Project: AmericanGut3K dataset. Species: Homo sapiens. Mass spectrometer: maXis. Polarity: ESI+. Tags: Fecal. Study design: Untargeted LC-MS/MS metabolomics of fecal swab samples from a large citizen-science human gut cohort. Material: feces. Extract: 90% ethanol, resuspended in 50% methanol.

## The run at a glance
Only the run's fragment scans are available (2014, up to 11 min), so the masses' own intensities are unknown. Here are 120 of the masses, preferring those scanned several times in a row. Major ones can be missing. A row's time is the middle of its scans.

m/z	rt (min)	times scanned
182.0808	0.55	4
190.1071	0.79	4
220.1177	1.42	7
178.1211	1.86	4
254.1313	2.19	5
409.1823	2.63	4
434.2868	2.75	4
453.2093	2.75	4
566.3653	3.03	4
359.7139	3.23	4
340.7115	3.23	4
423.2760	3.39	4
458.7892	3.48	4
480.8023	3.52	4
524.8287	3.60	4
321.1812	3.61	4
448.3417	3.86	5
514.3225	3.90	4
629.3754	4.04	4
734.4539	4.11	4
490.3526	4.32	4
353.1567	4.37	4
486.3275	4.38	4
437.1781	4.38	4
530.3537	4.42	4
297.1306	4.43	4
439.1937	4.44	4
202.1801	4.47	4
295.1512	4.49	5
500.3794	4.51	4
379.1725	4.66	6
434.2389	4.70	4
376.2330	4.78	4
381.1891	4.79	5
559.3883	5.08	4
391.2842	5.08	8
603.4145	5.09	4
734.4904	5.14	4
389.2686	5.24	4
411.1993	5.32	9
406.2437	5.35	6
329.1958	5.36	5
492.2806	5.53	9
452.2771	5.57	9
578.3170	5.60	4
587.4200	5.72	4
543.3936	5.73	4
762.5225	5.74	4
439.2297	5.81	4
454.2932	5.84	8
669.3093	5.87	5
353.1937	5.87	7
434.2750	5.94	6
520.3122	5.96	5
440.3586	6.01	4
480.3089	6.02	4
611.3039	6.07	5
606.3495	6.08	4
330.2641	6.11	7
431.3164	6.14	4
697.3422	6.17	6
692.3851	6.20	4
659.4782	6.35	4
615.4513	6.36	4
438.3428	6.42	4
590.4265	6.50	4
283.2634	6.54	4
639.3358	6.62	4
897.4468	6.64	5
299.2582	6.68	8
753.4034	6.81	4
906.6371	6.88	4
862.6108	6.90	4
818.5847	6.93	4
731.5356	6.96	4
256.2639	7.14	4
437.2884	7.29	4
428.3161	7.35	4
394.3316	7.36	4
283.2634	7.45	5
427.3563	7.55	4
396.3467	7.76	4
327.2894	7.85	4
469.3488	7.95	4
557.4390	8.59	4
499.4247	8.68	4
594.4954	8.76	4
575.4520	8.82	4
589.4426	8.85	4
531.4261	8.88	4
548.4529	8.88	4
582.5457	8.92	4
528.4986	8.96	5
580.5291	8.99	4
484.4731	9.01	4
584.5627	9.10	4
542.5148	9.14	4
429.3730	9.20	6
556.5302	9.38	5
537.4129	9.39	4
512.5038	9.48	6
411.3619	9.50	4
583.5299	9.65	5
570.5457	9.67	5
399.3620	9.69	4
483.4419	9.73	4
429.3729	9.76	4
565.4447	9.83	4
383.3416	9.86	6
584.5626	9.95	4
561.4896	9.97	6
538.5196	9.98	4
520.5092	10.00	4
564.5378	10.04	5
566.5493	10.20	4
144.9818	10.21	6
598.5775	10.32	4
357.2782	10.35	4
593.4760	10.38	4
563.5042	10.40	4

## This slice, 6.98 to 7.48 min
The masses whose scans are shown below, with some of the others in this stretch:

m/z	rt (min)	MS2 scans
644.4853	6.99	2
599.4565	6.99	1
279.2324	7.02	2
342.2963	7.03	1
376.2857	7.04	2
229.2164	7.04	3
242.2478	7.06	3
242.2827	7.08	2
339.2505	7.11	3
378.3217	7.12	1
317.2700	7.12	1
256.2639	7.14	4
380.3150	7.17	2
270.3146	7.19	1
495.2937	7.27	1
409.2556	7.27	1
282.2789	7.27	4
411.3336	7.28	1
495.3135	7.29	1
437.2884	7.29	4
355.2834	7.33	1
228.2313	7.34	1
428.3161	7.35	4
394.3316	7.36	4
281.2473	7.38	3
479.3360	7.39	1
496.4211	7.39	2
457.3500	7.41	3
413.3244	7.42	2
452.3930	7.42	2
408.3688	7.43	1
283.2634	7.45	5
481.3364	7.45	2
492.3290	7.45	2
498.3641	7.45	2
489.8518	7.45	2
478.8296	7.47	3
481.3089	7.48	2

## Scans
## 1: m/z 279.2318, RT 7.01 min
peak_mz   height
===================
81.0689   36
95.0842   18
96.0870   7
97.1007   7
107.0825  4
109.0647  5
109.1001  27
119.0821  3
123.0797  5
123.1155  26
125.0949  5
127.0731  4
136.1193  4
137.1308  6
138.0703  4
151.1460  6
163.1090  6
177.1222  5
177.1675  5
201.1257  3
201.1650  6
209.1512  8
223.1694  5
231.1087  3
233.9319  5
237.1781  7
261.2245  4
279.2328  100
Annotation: Composition C18H31O2+; not identified further.

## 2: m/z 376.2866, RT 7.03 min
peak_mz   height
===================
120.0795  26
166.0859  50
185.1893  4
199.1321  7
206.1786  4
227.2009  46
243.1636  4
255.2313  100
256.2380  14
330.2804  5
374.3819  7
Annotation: [M+H]+ of C23H37NO3; a weak lead is N-Tetradecanoylphenylalanine, CCCCCCCCCCCCCC(=O)NC(Cc1ccccc1)C(=O)O or something close to it.
Peak assignments: 166.0859 = C9H12NO2+ | 185.1893 = C12H25O+ | 199.1321 = C11H19O3+ | 227.2009 = C14H27O2+ | 255.2313 = C16H31O2+

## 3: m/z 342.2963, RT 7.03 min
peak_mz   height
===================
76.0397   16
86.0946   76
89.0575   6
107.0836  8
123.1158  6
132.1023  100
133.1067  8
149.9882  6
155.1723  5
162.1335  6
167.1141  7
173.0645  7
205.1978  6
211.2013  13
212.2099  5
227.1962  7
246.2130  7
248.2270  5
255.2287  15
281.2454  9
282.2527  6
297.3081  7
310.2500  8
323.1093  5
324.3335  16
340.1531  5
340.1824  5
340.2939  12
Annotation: Small ions: 132.1023 C6H14NO2+, 123.1158 C9H15+, 76.0397 C2H6NO2+.

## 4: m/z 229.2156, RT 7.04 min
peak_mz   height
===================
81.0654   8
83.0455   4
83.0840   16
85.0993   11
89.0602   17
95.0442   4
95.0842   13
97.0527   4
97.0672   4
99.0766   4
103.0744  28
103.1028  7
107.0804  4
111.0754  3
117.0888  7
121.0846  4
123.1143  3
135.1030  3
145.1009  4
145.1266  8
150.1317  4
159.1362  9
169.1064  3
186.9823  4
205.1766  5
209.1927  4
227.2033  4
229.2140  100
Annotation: Small ions: 89.0602 C4H9O2+.

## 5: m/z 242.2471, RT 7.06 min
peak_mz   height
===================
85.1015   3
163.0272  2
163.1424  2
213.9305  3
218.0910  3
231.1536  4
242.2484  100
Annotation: Composition C15H32NO+; not identified further. A better scan would help confirm this.

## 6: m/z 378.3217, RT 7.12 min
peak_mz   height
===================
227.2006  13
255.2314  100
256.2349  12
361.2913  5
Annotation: C20H44NO5+; most likely C20H40O5 as [M+NH4]+. No structure assigned. Some main peaks are unassigned, so the spectrum may be mixed.

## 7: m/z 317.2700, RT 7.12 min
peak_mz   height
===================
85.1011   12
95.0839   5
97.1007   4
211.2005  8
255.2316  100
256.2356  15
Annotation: [M+H]+ of C18H36O4; a weak lead is 2-(2-hydroxyethoxy)ethyl tetradecanoate, CCCCCCCCCCCCCC(=O)OCCOCCO or something close to it. Class: Fatty Acyls. A better scan would help confirm this.
Peak assignments: 85.1011 = C6H13+ | 97.1007 = C7H13+ | 255.2316 = C16H31O2+ loss of C2H6O2

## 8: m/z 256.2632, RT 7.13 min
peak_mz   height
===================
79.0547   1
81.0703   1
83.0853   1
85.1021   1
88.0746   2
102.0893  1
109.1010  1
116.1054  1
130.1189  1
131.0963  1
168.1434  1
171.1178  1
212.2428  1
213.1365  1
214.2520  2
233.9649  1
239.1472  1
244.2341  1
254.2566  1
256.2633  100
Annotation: C16H34NO+; most likely C16H33NO as [M+H]+. No structure assigned.
Peak assignments: 79.0547 = C6H7+ | 81.0703 = C6H9+ | 83.0853 = C6H11+ | 88.0746 = C4H10NO+ | 109.1010 = C8H13+ | 214.2520 = C14H32N+ loss of C2H2O | 256.2633 = C16H34NO+ precursor

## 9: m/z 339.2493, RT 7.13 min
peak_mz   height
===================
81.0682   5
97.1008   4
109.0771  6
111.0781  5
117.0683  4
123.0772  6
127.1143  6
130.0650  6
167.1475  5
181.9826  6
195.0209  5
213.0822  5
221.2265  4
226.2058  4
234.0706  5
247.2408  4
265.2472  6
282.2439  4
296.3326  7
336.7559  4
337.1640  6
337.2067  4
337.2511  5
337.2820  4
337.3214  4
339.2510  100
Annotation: Tentative composition C18H36NaO4+. A better scan would help confirm this.

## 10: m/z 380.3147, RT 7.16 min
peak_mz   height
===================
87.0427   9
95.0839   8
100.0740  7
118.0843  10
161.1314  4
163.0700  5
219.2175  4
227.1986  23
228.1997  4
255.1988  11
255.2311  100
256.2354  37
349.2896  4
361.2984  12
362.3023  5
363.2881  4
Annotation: Tentative composition C23H42NO3+.
Peak assignments: 161.1314 = C12H17+ | 255.2311 = C16H31O2+ | 361.2984 = C23H39NO2+• | 363.2881 = C23H39O3+ loss of NH3

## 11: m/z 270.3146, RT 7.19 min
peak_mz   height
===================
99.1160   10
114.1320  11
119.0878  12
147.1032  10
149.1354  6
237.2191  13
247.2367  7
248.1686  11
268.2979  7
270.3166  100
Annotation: Tentative composition C18H40N+. A better scan would help confirm this.

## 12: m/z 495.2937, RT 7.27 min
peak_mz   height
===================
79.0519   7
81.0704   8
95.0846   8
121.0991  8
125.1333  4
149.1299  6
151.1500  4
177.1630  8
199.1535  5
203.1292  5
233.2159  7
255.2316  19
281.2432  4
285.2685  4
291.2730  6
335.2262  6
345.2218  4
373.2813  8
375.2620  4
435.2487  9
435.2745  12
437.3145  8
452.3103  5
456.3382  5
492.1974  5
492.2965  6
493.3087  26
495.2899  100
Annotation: Small ions: 95.0846 C7H11+, 81.0704 C6H9+.

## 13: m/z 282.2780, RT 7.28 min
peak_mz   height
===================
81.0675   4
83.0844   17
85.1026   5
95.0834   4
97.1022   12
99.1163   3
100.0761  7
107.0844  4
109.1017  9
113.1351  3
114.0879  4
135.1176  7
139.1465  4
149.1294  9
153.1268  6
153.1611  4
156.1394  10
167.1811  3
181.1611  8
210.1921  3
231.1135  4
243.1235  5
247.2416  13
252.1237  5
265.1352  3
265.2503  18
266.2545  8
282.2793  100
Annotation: Tentative composition C18H36NO+.

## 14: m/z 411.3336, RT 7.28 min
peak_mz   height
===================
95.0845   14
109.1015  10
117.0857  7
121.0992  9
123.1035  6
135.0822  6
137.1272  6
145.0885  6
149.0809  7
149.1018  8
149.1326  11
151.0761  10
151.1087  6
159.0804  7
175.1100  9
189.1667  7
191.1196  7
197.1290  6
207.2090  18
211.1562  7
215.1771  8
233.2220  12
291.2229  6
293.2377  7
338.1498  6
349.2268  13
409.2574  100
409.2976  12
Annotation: Small ions: 149.1326 C11H17+, 109.1015 C8H13+.

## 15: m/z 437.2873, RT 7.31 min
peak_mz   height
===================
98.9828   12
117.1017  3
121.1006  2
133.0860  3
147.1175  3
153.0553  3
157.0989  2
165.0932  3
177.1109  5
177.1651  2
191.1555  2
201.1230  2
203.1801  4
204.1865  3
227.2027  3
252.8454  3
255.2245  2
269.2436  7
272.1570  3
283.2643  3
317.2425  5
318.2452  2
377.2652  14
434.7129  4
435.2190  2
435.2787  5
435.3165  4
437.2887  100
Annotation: Tentative composition C23H42NaO6+.

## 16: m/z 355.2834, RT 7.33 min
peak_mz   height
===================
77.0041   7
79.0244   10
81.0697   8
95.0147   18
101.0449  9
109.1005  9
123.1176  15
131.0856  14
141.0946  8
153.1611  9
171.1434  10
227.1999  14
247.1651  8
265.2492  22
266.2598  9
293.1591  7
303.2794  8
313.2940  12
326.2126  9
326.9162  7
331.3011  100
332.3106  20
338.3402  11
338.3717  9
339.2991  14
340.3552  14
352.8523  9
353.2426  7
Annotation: Tentative composition C21H39O4+. A better scan would help confirm this. Some main peaks are unassigned, so the spectrum may be mixed.

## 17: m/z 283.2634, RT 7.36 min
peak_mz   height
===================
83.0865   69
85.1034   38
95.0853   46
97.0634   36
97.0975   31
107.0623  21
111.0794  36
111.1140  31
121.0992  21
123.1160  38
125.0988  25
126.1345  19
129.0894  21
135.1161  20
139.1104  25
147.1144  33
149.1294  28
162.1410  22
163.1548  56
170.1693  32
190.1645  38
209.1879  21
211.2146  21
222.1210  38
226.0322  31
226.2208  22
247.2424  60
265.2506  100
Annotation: Composition C18H35O2+; not identified further.

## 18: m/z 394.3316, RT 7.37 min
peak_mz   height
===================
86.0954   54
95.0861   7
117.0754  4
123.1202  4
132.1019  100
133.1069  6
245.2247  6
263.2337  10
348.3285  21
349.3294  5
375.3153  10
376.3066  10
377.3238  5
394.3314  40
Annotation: A weak lead: FA 18:2 amide of leucine, C24H43NO3, [M+H]+. A better scan would help confirm this.
Peak assignments: 86.0954 = C5H12N+ | 95.0861 = C7H11+ | 132.1019 = C6H14NO2+ | 394.3314 = C24H44NO3+ precursor

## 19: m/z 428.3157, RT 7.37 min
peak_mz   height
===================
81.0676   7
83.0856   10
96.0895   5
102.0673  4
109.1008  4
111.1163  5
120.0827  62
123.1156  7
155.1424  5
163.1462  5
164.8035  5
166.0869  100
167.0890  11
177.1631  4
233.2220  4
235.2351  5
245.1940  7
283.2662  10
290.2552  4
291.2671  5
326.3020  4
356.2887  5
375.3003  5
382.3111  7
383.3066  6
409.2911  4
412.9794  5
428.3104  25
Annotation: Probably FA 18:2 amide of phenylalanine, C27H41NO3, as [M+H]+.
Peak assignments: 83.0856 = C6H11+ | 109.1008 = C8H13+ | 111.1163 = C8H15+ | 155.1424 = C10H19O+ | 166.0869 = C9H12NO2+ | 177.1631 = C13H21+ | 291.2671 = C20H35O+ | 382.3111 = C26H40NO+ loss of CH2O2 | 428.3104 = C27H42NO3+ precursor

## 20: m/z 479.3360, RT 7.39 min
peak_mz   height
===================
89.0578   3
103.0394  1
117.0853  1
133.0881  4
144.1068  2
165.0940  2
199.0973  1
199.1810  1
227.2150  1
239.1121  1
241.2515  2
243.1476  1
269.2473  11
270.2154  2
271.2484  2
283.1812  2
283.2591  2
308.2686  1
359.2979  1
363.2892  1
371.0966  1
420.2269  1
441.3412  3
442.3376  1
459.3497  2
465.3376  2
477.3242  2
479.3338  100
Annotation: Tentative composition C28H47O6+. A better scan would help confirm this.

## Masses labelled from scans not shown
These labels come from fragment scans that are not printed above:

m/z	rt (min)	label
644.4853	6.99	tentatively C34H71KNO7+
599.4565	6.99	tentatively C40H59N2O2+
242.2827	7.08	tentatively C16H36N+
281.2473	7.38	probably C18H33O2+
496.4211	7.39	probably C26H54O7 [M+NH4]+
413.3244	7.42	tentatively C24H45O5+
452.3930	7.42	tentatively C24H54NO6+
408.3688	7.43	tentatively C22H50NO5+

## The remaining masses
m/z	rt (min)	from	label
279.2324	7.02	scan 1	probably C18H31O2+
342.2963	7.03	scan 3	unknown
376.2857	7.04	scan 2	tentatively N-Tetradecanoylphenylalanine or an isomer, C23H37NO3 [M+H]+
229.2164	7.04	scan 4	unknown
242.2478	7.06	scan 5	probably C15H32NO+
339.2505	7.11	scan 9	tentatively C18H36NaO4+
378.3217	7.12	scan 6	probably C20H40O5 [M+NH4]+ (the spectrum may be mixed)
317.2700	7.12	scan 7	tentatively 2-(2-hydroxyethoxy)ethyl tetradecanoate or an isomer, C18H36O4 [M+H]+, usually a lab contaminant
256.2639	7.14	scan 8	probably C16H33NO [M+H]+
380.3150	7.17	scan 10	tentatively C23H42NO3+
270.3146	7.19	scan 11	tentatively C18H40N+
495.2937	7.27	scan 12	unknown
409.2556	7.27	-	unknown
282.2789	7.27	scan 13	tentatively C18H36NO+
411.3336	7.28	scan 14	unknown
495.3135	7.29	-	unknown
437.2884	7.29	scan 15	tentatively C23H42NaO6+
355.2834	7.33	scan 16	tentatively C21H39O4+ (the spectrum may be mixed)
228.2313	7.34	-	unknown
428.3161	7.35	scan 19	likely FA 18:2 amide of phenylalanine, C27H41NO3 [M+H]+
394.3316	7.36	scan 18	tentatively FA 18:2 amide of leucine, C24H43NO3 [M+H]+
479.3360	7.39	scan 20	tentatively C28H47O6+
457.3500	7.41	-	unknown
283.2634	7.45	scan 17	probably C18H35O2+
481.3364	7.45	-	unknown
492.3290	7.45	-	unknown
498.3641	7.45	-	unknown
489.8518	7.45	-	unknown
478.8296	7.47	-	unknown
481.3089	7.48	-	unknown